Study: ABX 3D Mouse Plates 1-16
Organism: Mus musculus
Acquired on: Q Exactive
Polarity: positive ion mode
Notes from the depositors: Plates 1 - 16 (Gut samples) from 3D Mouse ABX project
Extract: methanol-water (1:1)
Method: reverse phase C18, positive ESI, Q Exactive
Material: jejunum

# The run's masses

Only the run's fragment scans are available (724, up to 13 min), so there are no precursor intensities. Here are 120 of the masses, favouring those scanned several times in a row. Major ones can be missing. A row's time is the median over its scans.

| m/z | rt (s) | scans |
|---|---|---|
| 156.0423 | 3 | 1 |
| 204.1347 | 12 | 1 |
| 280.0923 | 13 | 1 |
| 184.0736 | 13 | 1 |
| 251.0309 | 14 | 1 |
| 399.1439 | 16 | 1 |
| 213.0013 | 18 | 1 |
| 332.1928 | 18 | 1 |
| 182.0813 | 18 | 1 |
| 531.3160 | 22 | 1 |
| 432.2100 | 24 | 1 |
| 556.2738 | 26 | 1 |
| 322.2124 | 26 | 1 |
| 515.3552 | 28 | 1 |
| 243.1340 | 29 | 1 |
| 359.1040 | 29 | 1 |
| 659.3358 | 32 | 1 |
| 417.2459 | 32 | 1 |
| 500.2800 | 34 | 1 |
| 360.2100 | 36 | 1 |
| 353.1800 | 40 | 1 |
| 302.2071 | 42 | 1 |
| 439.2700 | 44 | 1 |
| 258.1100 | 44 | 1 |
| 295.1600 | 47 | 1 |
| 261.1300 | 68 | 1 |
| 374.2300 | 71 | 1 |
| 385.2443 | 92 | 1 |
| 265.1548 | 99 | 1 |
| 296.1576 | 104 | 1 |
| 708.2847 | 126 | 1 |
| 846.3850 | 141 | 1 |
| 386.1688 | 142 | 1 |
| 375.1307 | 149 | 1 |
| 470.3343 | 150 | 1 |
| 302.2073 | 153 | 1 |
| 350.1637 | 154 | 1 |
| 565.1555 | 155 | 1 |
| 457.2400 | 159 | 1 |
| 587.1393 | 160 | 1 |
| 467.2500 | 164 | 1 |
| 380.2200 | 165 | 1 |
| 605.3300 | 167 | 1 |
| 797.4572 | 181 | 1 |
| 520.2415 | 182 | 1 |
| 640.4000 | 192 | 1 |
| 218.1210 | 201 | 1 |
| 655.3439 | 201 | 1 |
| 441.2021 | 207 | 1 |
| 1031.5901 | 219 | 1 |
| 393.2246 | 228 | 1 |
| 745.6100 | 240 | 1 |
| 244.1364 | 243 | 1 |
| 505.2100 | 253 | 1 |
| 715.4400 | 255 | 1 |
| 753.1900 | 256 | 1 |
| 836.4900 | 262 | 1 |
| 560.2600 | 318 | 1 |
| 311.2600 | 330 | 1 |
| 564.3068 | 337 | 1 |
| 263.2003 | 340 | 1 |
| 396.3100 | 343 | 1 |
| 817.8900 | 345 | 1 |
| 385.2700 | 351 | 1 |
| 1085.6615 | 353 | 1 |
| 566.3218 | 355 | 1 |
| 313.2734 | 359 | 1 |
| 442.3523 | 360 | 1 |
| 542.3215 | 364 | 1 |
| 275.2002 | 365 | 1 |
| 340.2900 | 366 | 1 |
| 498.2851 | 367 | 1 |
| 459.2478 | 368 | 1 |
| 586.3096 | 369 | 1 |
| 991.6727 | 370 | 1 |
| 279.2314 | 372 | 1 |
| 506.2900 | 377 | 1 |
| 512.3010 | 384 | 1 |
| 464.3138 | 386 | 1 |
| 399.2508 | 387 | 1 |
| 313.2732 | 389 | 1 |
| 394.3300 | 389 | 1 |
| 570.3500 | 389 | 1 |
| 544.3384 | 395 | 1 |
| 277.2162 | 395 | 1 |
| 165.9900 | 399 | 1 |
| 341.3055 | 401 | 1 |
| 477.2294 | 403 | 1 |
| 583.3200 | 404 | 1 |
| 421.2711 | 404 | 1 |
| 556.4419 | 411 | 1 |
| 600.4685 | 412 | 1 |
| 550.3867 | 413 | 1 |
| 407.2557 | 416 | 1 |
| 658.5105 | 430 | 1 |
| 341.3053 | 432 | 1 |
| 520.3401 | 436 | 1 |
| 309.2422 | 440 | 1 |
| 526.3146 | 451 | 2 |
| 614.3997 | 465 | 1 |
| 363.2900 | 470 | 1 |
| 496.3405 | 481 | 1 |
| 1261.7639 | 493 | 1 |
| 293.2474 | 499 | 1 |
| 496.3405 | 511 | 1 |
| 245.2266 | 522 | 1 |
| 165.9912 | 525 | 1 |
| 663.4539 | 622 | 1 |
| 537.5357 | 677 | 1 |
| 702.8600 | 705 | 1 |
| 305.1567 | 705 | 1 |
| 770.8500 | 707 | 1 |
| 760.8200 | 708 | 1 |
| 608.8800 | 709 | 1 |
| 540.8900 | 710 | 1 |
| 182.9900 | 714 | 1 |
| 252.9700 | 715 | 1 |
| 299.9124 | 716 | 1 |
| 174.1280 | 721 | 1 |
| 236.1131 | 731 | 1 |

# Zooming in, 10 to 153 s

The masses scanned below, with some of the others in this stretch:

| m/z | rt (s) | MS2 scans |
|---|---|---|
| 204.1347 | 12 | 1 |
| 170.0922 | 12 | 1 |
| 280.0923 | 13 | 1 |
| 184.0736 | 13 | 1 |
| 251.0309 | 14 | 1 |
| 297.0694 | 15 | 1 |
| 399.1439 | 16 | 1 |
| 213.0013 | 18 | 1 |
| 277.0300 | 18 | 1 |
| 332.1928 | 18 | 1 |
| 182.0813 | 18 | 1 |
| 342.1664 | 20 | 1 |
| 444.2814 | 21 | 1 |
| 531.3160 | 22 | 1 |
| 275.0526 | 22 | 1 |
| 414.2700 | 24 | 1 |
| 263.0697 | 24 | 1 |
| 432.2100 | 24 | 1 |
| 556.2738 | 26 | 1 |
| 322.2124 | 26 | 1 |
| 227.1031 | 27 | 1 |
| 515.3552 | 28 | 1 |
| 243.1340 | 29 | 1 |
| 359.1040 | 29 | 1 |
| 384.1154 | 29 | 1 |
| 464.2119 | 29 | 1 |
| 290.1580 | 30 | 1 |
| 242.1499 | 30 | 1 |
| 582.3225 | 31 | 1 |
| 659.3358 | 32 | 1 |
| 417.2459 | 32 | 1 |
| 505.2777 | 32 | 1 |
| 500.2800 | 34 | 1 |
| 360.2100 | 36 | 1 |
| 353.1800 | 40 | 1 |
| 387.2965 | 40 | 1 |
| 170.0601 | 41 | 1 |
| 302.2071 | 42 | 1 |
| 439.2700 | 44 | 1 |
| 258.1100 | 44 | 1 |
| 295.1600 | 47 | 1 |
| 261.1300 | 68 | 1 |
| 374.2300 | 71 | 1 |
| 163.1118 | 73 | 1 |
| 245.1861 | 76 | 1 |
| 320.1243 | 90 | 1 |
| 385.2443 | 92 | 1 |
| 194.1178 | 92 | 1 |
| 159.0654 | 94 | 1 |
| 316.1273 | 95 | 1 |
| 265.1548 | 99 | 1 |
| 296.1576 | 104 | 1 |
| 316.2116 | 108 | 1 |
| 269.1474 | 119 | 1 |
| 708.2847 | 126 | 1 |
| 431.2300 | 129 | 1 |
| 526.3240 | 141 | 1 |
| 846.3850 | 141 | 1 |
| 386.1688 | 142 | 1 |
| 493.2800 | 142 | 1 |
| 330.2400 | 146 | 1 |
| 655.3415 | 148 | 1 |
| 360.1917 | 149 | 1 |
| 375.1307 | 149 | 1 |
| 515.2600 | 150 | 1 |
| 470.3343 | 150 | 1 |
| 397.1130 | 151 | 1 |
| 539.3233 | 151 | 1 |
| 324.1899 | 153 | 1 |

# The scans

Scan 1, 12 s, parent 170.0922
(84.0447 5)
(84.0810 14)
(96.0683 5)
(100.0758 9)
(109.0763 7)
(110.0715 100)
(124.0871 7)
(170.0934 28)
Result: Composition C7H12N3O2+; not identified further. Estimated probability 0.98.
Fragment ions: 84.0447: C4H6NO+; 84.0810: C5H10N+; 100.0758: C5H10NO+; 109.0763: C6H9N2+; 110.0715: C5H8N3+; 124.0871: C6H10N3+; 170.0934: C7H12N3O2+ (precursor)

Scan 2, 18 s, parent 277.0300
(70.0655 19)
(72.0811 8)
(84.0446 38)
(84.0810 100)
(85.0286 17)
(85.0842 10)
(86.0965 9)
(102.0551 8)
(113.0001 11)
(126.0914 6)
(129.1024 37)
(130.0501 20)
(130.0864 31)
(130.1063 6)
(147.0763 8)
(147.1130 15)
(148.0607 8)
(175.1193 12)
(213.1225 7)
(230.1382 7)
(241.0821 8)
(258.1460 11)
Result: Low-mass fragments fit 72.0811 C4H10N+, 70.0655 C4H8N+. Possible markers: 70.0655 (proline immonium).

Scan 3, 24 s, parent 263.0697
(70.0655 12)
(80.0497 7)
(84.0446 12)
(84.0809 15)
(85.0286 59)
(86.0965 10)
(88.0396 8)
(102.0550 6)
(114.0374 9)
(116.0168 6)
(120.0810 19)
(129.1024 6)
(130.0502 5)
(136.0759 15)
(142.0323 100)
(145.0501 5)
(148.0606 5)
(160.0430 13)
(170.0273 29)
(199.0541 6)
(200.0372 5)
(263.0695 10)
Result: Composition C9H15N2O5S+; not identified further. Estimated probability 0.99.
Ranked candidates for C9H16N2O6S [M+H-H2O]+: O=C(O)CCC(O)NC(CS)C(=O)NCC(=O)O (in silico) 16%; other 84%
Fragment ions: 70.0655: C4H8N+; 80.0497: C5H6N+; 84.0446: C4H6NO+; 84.0809: C5H10N+; 85.0286: C4H5O2+; 86.0965: C5H12N+; 88.0396: C3H6NO2+; 102.0550: C4H8NO2+; 114.0374: C5H8NS+; 116.0168: C4H6NOS+; 120.0810: C8H10N+; 129.1024: C6H13N2O+; 130.0502: C5H8NO3+; 136.0759: C8H10NO+; 142.0323: C6H8NOS+; 145.0501: C6H9O4+; 148.0606: C5H10NO4+; 160.0430: C6H10NO2S+; 170.0273: C7H8NO2S+; 199.0541: C8H11N2O2S+; 200.0372: C8H10NO3S+; 263.0695: C9H15N2O5S+ (precursor)

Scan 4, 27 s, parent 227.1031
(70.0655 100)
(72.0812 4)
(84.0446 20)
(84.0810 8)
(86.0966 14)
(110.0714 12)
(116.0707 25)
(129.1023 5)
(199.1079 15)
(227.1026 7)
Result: Likely formula C10H14N2O4 ([M+H]+, ion C10H15N2O4+). Estimated probability 0.81.
Fragment ions: 70.0655: C4H8N+; 72.0812: C4H10N+; 84.0446: C4H6NO+; 84.0810: C5H10N+; 86.0966: C5H12N+; 116.0707: C5H10NO2+; 129.1023: C6H13N2O+; 199.1079: C9H15N2O3+; 227.1026: C10H15N2O4+ (precursor)

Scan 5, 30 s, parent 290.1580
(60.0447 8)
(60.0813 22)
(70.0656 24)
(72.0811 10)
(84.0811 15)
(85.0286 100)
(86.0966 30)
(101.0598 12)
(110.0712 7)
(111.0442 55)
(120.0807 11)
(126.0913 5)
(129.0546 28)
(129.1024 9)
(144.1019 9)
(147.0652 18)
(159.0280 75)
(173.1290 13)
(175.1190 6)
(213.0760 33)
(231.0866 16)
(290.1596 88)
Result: Tentatively the lipid CAR 6:1;O2 (C13H23NO6, [M+H]+). Estimated probability 0.53.
Fragment ions: 60.0447: C2H6NO+; 60.0813: C3H10N+; 70.0656: C4H8N+; 72.0811: C4H10N+; 84.0811: C5H10N+; 85.0286: C4H5O2+; 86.0966: C5H12N+; 101.0598: C5H9O2+; 111.0442: C6H7O2+; 120.0807: C8H10N+; 126.0913: C7H12NO+; 129.0546: C6H9O3+; 144.1019: C7H14NO2+; 147.0652: C6H11O4+; 213.0760: C10H13O5+; 231.0866: C10H15O6+; 290.1596: C13H24NO6+ (precursor)

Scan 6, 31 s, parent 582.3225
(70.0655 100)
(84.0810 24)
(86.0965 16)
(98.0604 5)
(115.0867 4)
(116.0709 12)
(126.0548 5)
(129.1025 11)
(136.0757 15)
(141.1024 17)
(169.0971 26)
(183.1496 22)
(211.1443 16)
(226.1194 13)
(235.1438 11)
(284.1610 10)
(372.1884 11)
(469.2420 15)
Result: Likely formula C26H43N7O8 ([M+H]+, ion C26H44N7O8+). Estimated probability 0.96.
Fragment ions: 70.0655: C4H8N+; 84.0810: C5H10N+; 86.0965: C5H12N+; 98.0604: C5H8NO+; 115.0867: C5H11N2O+; 116.0709: C5H10NO2+; 126.0548: C6H8NO2+; 129.1025: C6H13N2O+; 136.0757: C8H10NO+; 141.1024: C7H13N2O+; 169.0971: C8H13N2O2+; 183.1496: C10H19N2O+; 211.1443: C11H19N2O2+; 226.1194: C10H16N3O3+; 235.1438: C13H19N2O2+; 372.1884: C15H26N5O6+; 469.2420: C20H33N6O7+

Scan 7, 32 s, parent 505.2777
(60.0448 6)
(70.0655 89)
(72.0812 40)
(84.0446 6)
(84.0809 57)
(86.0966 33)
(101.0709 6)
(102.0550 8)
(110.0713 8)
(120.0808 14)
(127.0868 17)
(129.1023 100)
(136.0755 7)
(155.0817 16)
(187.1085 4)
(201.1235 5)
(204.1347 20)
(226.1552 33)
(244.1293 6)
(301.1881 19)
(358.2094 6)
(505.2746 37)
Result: Likely formula C24H36N6O6 ([M+H]+, ion C24H37N6O6+). Estimated probability 0.90.
Ranked candidates for C24H36N6O6 [M+H]+: NCCCCC(NC(=O)C1CCCN1C(=O)CNC(=O)C(N)Cc1ccccc1)C(=O)NCC(=O)O (in silico) 16%; other 84%
Fragment ions: 60.0448: C2H6NO+; 70.0655: C4H8N+; 72.0812: C4H10N+; 84.0446: C4H6NO+; 84.0809: C5H10N+; 86.0966: C5H12N+; 101.0709: C4H9N2O+; 102.0550: C4H8NO2+; 110.0713: C5H8N3+; 120.0808: C8H10N+; 127.0868: C6H11N2O+; 129.1023: C6H13N2O+; 136.0755: C8H10NO+; 155.0817: C7H11N2O2+; 187.1085: C8H15N2O3+; 201.1235: C9H17N2O3+; 204.1347: C8H18N3O3+; 226.1552: C11H20N3O2+; 244.1293: C10H18N3O4+; 301.1881: C13H25N4O4+; 358.2094: C15H28N5O5+; 505.2746: C24H37N6O6+ (precursor)

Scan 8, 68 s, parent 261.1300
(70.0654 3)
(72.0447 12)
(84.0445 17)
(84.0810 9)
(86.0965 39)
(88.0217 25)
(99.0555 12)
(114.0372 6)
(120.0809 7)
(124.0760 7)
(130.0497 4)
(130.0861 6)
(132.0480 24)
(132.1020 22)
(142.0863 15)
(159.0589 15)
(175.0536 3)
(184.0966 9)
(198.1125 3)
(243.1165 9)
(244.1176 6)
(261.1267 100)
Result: No confident match or formula.

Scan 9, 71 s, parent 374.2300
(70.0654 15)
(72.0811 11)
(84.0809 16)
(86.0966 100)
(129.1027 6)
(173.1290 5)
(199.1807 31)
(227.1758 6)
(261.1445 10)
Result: Tentatively Ile-Ile-Glu, CCC(C)C(N)C(=O)NC(C(=O)NC(CCC(=O)O)C(=O)O)C(C)CC or a related isomer (C17H31N3O6, [M+H]+). Estimated probability 0.51.
Ranked candidates for C17H31N3O6 [M+H]+: Ile-Ile-Glu, CCC(C)C(N)C(=O)NC(C(=O)NC(CCC(=O)O)C(=O)O)C(C)CC 16%; Leu-Leu-Glu, CC(C)CC(N)C(=O)NC(CC(C)C)C(=O)NC(CCC(=O)O)C(=O)O 10%; Ile-Leu-Glu, CCC(C)C(N)C(=O)NC(CC(C)C)C(=O)NC(CCC(=O)O)C(=O)O 7%; Leu-Ile-Glu, CCC(C)C(NC(=O)C(N)CC(C)C)C(=O)NC(CCC(=O)O)C(=O)O 5%; other 62%
Fragment ions: 70.0654: C4H8N+; 72.0811: C4H10N+; 84.0809: C5H10N+; 86.0966: C5H12N+; 129.1027: C6H13N2O+; 173.1290: C8H17N2O2+; 199.1807: C11H23N2O+; 227.1758: C12H23N2O2+; 261.1445: C11H21N2O5+

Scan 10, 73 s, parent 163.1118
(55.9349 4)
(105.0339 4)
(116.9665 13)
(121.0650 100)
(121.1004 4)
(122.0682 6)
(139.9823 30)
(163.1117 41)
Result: Likely formula C11H14O ([M+H]+, ion C11H15O+). Estimated probability 0.90.
Ranked candidates for C11H14O [M+H]+: 4'-Isopropylacetophenone, CC(=O)c1ccc(C(C)C)cc1 44%; other 56%
Fragment ions: 105.0339: C7H5O+; 121.0650: C8H9O+; 121.1004: C9H13+; 163.1117: C11H15O+ (precursor)

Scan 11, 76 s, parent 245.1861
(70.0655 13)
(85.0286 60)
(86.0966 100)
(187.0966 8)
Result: Tentatively Leucylleucine, CC(C)CC(N)C(=O)NC(CC(C)C)C(=O)O or a related isomer (C12H24N2O3, [M+H]+). Estimated probability 0.54.
Fragment ions: 70.0655: C4H8N+; 85.0286: C4H5O2+; 86.0966: C5H12N+

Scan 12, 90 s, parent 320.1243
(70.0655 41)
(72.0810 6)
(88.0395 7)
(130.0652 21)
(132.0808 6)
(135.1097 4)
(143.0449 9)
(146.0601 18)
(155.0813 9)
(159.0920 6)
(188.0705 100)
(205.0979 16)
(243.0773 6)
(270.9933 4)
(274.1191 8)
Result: [M+H]+ of C15H17N3O5; probably aspartyltryptophan, NC(CC(=O)O)C(=O)NC(Cc1c[nH]c2ccccc12)C(=O)O or a near isomer. Estimated probability 0.70.
Fragment ions: 70.0655: C4H8N+; 72.0810: C4H10N+; 88.0395: C3H6NO2+; 130.0652: C9H8N+; 132.0808: C9H10N+; 143.0449: C5H7N2O3+; 146.0601: C9H8NO+; 155.0813: C7H11N2O2+; 159.0920: C10H11N2+; 188.0705: C11H10NO2+; 205.0979: C11H13N2O2+; 243.0773: C13H11N2O3+; 274.1191: C14H16N3O3+

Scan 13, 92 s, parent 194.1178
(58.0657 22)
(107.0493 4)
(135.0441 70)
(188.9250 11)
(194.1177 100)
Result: [M]+ of C11H16NO2; best candidate, uncertain: (4-carboxyphenyl)methyl-trimethylazanium, C[N+](C)(C)Cc1ccc(C(=O)O)cc1. Estimated probability 0.57.
Ranked candidates for C11H16NO2 [M]+: (4-carboxyphenyl)methyl-trimethylazanium, C[N+](C)(C)Cc1ccc(C(=O)O)cc1 57%; (3-carboxyphenyl)methyl-trimethylazanium, C[N+](C)(C)Cc1cccc(C(=O)O)c1 6%; other 37%
Fragment ions: 58.0657: C3H8N+; 107.0493: C7H7O+; 135.0441: C8H7O2+; 194.1177: C11H16NO2+ (precursor)

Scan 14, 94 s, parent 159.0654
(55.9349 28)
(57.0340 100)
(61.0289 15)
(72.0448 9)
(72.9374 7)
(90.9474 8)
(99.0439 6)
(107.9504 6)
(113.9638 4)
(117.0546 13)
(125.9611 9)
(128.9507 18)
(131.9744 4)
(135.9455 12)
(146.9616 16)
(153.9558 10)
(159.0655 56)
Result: Best ion formula, uncertain: C7H11O4+. Estimated probability 0.74.
Ranked candidates: Glyceryl diacetate, CC(=O)OCC(CO)OC(C)=O as [M+H-H2O]+ 28%; (3-acetyloxy-2-hydroxypropyl) acetate, CC(=O)OCC(O)COC(C)=O as [M+H-H2O]+ 6%; 2-acetyloxyprop-1-enyl acetate, CC(=O)OC=C(C)OC(C)=O as [M+H]+ 3%; other 63%
Fragment ions: 57.0340: C3H5O+; 61.0289: C2H5O2+; 99.0439: C5H7O2+; 117.0546: C5H9O3+; 159.0655: C7H11O4+ (precursor)

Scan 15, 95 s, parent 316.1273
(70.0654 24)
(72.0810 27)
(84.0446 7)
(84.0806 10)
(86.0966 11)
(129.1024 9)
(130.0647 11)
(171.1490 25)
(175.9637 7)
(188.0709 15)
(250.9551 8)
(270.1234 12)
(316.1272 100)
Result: Best ion formula, uncertain: C14H19N3NaO4+. The call may need more than this one scan. Estimated probability 0.67.
Ranked candidates for C14H19N3O4 [M+Na]+: Phe-Gln, NC(=O)CCC(NC(=O)C(N)Cc1ccccc1)C(=O)O 57%; other 43%
Fragment ions: 70.0654: C4H8N+; 72.0810: C4H10N+; 84.0446: C4H6NO+; 84.0806: C5H10N+; 86.0966: C5H12N+; 129.1024: C6H13N2O+; 130.0647: C9H8N+; 188.0709: C11H10NO2+; 316.1272: C14H19N3NaO4+ (precursor)

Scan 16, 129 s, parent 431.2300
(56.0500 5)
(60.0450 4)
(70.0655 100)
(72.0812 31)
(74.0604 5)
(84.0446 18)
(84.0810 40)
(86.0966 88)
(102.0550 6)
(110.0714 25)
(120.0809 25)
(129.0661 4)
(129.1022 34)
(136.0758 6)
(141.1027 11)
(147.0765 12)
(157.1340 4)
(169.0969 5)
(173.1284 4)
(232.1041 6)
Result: Low-mass fragments fit 147.0765 C5H11N2O3+, 141.1027 C7H13N2O+, 136.0758 C8H10NO+, 129.1022 C6H13N2O+, 120.0809 C8H10N+, 110.0714 C5H8N3+, 102.0550 C4H8NO2+, 86.0966 C5H12N+, 84.0810 C5H10N+, 84.0446 C4H6NO+, 74.0604 C3H8NO+, 72.0812 C4H10N+, 70.0655 C4H8N+, 56.0500 C3H6N+. Possible markers: 120.0809 (phenylalanine immonium), 110.0714 (histidine immonium), 86.0966 (leucine or isoleucine immonium). Ranked ion formulas (unconfirmed): C22H31N4O5+ 0.08.

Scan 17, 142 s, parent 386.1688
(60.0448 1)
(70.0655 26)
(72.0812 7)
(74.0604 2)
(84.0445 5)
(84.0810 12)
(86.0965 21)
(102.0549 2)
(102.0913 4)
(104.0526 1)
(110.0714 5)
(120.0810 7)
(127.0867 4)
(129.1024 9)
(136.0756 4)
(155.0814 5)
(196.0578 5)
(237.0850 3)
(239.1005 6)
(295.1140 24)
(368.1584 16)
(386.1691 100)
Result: Neutral losses: H2O to 368.1584. Low-mass fragments fit 136.0756 C8H10NO+, 129.1024 C6H13N2O+, 127.0867 C6H11N2O+, 120.0810 C8H10N+, 110.0714 C5H8N3+, 102.0913 C5H12NO+, 102.0549 C4H8NO2+, 86.0965 C5H12N+, 84.0810 C5H10N+, 84.0445 C4H6NO+, 74.0604 C3H8NO+, 72.0812 C4H10N+, 70.0655 C4H8N+, 60.0448 C2H6NO+. Possible markers: 136.0756 (tyrosine immonium), 120.0810 (phenylalanine immonium), 110.0714 (histidine immonium). Ranked ion formulas (unconfirmed): C18H25N3NaO5+ 0.38.

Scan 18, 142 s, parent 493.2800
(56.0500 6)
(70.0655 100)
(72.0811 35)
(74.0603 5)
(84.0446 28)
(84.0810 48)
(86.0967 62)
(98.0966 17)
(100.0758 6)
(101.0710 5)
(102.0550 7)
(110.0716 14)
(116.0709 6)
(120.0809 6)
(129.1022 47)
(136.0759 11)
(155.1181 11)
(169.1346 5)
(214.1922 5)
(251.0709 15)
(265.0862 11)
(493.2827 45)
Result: Best ion formula, uncertain: C28H37N4O4+. Estimated probability 0.50.
Ranked candidates for C28H36N4O4 [M+H]+: O=C1C2c3cc(ccc3OC2c2ccc(O)cc2)C2CC(O)=NCCCN1CCCCNCCCN2 21%; other 79%
Fragment ions: 56.0500: C3H6N+; 70.0655: C4H8N+; 72.0811: C4H10N+; 74.0603: C3H8NO+; 84.0446: C4H6NO+; 84.0810: C5H10N+; 86.0967: C5H12N+; 98.0966: C6H12N+; 100.0758: C5H10NO+; 101.0710: C4H9N2O+; 102.0550: C4H8NO2+; 110.0716: C5H8N3+; 116.0709: C5H10NO2+; 120.0809: C8H10N+; 129.1022: C6H13N2O+; 136.0759: C8H10NO+; 155.1181: C8H15N2O+; 169.1346: C9H17N2O+; 214.1922: C11H24N3O+; 251.0709: C16H11O3+; 265.0862: C17H13O3+; 493.2827: C28H37N4O4+ (precursor)

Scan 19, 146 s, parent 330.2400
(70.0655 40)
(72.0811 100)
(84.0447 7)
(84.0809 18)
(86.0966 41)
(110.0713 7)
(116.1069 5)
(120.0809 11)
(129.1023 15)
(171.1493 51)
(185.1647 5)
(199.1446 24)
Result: Likely formula C16H31N3O4 ([M+H]+, ion C16H32N3O4+). Estimated probability 0.99.
Ranked candidates for C16H31N3O4 [M+H]+: Val-Val-Ile, CCC(C)C(NC(=O)C(NC(=O)C(N)C(C)C)C(C)C)C(=O)O 11%; other 89%
Fragment ions: 70.0655: C4H8N+; 72.0811: C4H10N+; 84.0447: C4H6NO+; 84.0809: C5H10N+; 86.0966: C5H12N+; 110.0713: C5H8N3+; 116.1069: C6H14NO+; 120.0809: C8H10N+; 129.1023: C6H13N2O+; 171.1493: C9H19N2O+; 185.1647: C10H21N2O+; 199.1446: C10H19N2O2+

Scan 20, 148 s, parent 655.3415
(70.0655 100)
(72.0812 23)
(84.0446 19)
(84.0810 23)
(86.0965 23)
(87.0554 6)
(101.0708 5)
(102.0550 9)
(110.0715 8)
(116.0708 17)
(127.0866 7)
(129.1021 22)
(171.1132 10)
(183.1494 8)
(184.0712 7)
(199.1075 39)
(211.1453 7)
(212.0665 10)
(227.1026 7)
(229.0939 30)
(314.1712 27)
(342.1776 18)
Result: Best ion formula, uncertain: C28H47N8O10+. Estimated probability 0.75. Class: Polypeptides.
Fragment ions: 70.0655: C4H8N+; 72.0812: C4H10N+; 84.0446: C4H6NO+; 84.0810: C5H10N+; 86.0965: C5H12N+; 87.0554: C3H7N2O+; 101.0708: C4H9N2O+; 102.0550: C4H8NO2+; 110.0715: C5H8N3+; 116.0708: C5H10NO2+; 127.0866: C6H11N2O+; 129.1021: C6H13N2O+; 171.1132: C8H15N2O2+; 183.1494: C10H19N2O+; 184.0712: C7H10N3O3+; 199.1075: C9H15N2O3+; 211.1453: C11H19N2O2+; 212.0665: C8H10N3O4+; 227.1026: C10H15N2O4+; 314.1712: C14H24N3O5+

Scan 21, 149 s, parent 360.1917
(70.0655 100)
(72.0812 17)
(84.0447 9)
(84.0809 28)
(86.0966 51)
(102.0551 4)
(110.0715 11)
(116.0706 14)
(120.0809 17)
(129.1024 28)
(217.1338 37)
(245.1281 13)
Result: Likely formula C19H25N3O4 ([M+H]+, ion C19H26N3O4+). Estimated probability 0.86.
Ranked candidates for C19H25N3O4 [M+H]+: Pro-Phe-Pro, O=C(NC(Cc1ccccc1)C(=O)N1CCCC1C(=O)O)C1CCCN1 49%; Phe-Pro-Pro, NC(Cc1ccccc1)C(=O)N1CCCC1C(=O)N1CCCC1C(=O)O 6%; other 45%
Fragment ions: 70.0655: C4H8N+; 72.0812: C4H10N+; 84.0447: C4H6NO+; 84.0809: C5H10N+; 86.0966: C5H12N+; 102.0551: C4H8NO2+; 110.0715: C5H8N3+; 116.0706: C5H10NO2+; 120.0809: C8H10N+; 129.1024: C6H13N2O+; 217.1338: C13H17N2O+; 245.1281: C14H17N2O2+

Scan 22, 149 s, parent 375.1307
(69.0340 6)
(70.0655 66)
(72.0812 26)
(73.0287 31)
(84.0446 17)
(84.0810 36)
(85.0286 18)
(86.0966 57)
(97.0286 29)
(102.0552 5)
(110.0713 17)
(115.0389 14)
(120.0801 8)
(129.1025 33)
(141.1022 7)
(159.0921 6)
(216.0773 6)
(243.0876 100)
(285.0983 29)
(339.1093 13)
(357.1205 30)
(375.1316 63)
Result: Best ion formula, uncertain: C17H19N4O6+. Estimated probability 0.59.
Ranked candidates for C17H18N4O6 [M+H]+: Vitamin B2 aldehyde, Cc1cc2nc3c(=O)[nH]c(=O)nc-3n(CC(O)C(O)C(O)C=O)c2cc1C 27%; Cc1cc2nc3c(=O)[nH]c(=O)nc-3n(CC3OC(O)C(O)C3O)c2cc1C 9%; other 64%
Fragment ions: 69.0340: C4H5O+; 70.0655: C4H8N+; 72.0812: C4H10N+; 73.0287: C3H5O2+; 84.0446: C4H6NO+; 84.0810: C5H10N+; 85.0286: C4H5O2+; 86.0966: C5H12N+; 97.0286: C5H5O2+; 102.0552: C4H8NO2+; 110.0713: C5H8N3+; 115.0389: C5H7O3+; 120.0801: C8H10N+; 129.1025: C6H13N2O+; 141.1022: C7H13N2O+; 159.0921: C10H11N2+; 216.0773: C11H10N3O2+; 243.0876: C12H11N4O2+; 285.0983: C14H13N4O3+; 339.1093: C17H15N4O4+; 357.1205: C17H17N4O5+; 375.1316: C17H19N4O6+ (precursor)

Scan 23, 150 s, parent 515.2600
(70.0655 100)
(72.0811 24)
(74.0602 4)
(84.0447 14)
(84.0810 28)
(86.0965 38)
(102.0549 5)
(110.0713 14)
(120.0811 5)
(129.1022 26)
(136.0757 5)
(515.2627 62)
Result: Low-mass fragments fit 129.1022 C6H13N2O+, 110.0713 C5H8N3+, 86.0965 C5H12N+, 84.0810 C5H10N+, 84.0447 C4H6NO+, 72.0811 C4H10N+, 70.0655 C4H8N+. Possible markers: 86.0965 (leucine or isoleucine immonium), 84.0810 (lysine or pipecolate immonium), 70.0655 (proline immonium).

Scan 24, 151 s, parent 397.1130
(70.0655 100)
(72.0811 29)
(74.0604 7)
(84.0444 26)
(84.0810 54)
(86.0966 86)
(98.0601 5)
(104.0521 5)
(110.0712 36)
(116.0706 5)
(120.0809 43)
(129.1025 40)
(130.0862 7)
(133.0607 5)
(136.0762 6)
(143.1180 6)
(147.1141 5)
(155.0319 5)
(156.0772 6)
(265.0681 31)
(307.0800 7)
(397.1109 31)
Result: Best ion formula, uncertain: C17H18N4NaO6+. Another ion of the same compound would help confirm this. Estimated probability 0.71.
Fragment ions: 70.0655: C4H8N+; 72.0811: C4H10N+; 74.0604: C3H8NO+; 84.0444: C4H6NO+; 84.0810: C5H10N+; 86.0966: C5H12N+; 98.0601: C5H8NO+; 110.0712: C5H8N3+; 116.0706: C5H10NO2+; 120.0809: C8H10N+; 129.1025: C6H13N2O+; 130.0862: C6H12NO2+; 133.0607: C4H9N2O3+; 136.0762: C8H10NO+; 155.0319: C5H8NaO4+; 156.0772: C6H10N3O2+; 265.0681: C11H14NaO6+; 307.0800: C14H12N4NaO3+; 397.1109: C17H18N4NaO6+ (precursor)

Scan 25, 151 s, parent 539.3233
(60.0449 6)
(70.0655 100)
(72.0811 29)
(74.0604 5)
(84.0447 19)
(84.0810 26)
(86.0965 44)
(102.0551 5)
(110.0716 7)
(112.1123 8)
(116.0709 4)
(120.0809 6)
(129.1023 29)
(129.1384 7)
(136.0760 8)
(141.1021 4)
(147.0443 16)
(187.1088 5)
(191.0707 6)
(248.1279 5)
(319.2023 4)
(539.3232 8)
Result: Likely formula C30H42N4O5 ([M+H]+, ion C30H43N4O5+). A better scan would help confirm this. Estimated probability 0.76.
Fragment ions: 60.0449: C2H6NO+; 70.0655: C4H8N+; 72.0811: C4H10N+; 74.0604: C3H8NO+; 84.0447: C4H6NO+; 84.0810: C5H10N+; 86.0965: C5H12N+; 102.0551: C4H8NO2+; 110.0716: C5H8N3+; 112.1123: C7H14N+; 116.0709: C5H10NO2+; 120.0809: C8H10N+; 129.1023: C6H13N2O+; 129.1384: C7H17N2+; 136.0760: C8H10NO+; 141.1021: C7H13N2O+; 147.0443: C9H7O2+; 187.1088: C8H15N2O3+; 191.0707: C11H11O3+; 248.1279: C14H18NO3+; 319.2023: C18H27N2O3+; 539.3232: C30H43N4O5+ (precursor)

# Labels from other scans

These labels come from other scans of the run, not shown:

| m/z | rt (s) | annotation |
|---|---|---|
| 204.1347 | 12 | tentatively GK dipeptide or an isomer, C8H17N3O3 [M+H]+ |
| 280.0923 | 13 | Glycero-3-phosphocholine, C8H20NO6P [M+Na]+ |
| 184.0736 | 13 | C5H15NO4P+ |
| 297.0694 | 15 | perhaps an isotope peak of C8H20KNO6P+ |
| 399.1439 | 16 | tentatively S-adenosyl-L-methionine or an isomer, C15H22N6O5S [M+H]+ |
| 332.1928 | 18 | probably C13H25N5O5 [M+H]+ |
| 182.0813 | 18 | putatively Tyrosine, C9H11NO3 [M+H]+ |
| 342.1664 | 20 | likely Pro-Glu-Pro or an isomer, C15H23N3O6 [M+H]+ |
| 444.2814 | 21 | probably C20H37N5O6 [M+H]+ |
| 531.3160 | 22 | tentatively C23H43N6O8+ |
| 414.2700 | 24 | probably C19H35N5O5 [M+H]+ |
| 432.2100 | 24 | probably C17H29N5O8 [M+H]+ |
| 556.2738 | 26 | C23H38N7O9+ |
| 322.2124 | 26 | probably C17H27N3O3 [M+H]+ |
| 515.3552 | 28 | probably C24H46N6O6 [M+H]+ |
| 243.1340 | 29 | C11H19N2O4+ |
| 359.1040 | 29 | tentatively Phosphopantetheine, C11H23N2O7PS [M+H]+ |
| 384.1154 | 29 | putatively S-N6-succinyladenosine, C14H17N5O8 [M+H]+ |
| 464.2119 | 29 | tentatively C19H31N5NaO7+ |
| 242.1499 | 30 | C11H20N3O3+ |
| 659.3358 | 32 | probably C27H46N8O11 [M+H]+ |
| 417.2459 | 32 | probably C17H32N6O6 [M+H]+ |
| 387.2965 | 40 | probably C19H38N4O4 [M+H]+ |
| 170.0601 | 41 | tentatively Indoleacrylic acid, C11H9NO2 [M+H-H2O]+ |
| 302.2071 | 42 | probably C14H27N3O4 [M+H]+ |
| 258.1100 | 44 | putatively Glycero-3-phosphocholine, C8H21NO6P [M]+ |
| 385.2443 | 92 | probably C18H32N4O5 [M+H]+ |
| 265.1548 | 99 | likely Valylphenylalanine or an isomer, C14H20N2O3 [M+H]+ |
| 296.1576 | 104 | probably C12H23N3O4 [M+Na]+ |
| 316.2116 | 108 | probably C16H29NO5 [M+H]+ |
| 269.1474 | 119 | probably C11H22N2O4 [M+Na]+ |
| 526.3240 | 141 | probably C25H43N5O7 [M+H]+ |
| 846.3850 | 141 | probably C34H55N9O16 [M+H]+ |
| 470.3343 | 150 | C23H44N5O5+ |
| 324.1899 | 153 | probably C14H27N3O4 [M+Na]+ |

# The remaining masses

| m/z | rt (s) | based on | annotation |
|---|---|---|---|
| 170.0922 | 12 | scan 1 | C7H12N3O2+ |
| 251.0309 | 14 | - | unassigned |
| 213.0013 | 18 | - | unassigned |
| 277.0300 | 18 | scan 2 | unassigned |
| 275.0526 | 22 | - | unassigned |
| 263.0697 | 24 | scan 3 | C9H15N2O5S+ |
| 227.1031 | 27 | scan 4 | probably C10H14N2O4 [M+H]+ |
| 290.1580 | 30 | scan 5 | tentatively CAR 6:1;O2, C13H23NO6 [M+H]+ |
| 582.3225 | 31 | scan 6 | probably C26H43N7O8 [M+H]+ |
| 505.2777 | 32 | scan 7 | probably C24H36N6O6 [M+H]+ |
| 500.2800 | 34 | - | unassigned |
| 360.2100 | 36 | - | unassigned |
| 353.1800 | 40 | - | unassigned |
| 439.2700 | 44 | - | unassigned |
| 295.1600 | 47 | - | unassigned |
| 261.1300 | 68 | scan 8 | unassigned |
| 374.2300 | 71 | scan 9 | tentatively Ile-Ile-Glu or an isomer, C17H31N3O6 [M+H]+ |
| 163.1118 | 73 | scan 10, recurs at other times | probably C11H14O [M+H]+ (perhaps background, or a peak's tail) |
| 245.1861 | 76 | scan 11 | tentatively Leucylleucine or an isomer, C12H24N2O3 [M+H]+ |
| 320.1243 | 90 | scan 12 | likely aspartyltryptophan or an isomer, C15H17N3O5 [M+H]+ |
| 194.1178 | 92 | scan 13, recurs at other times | tentatively (4-carboxyphenyl)methyl-trimethylazanium, C11H16NO2 [M]+, usually a lab contaminant (perhaps background, or a peak's tail) |
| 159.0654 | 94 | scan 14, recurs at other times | tentatively C7H11O4+ (perhaps background, or a peak's tail) |
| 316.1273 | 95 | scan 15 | tentatively C14H19N3NaO4+ |
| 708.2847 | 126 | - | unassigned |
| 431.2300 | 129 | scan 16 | unassigned |
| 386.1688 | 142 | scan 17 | unassigned |
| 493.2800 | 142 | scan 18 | tentatively C28H37N4O4+ |
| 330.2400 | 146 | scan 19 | probably C16H31N3O4 [M+H]+ |
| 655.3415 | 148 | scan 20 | tentatively C28H47N8O10+ |
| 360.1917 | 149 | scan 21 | probably C19H25N3O4 [M+H]+ |
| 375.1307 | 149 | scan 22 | tentatively C17H19N4O6+ |
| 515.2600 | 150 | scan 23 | unassigned |
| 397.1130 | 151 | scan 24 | tentatively C17H18N4NaO6+ |
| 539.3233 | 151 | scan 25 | probably C30H42N4O5 [M+H]+ |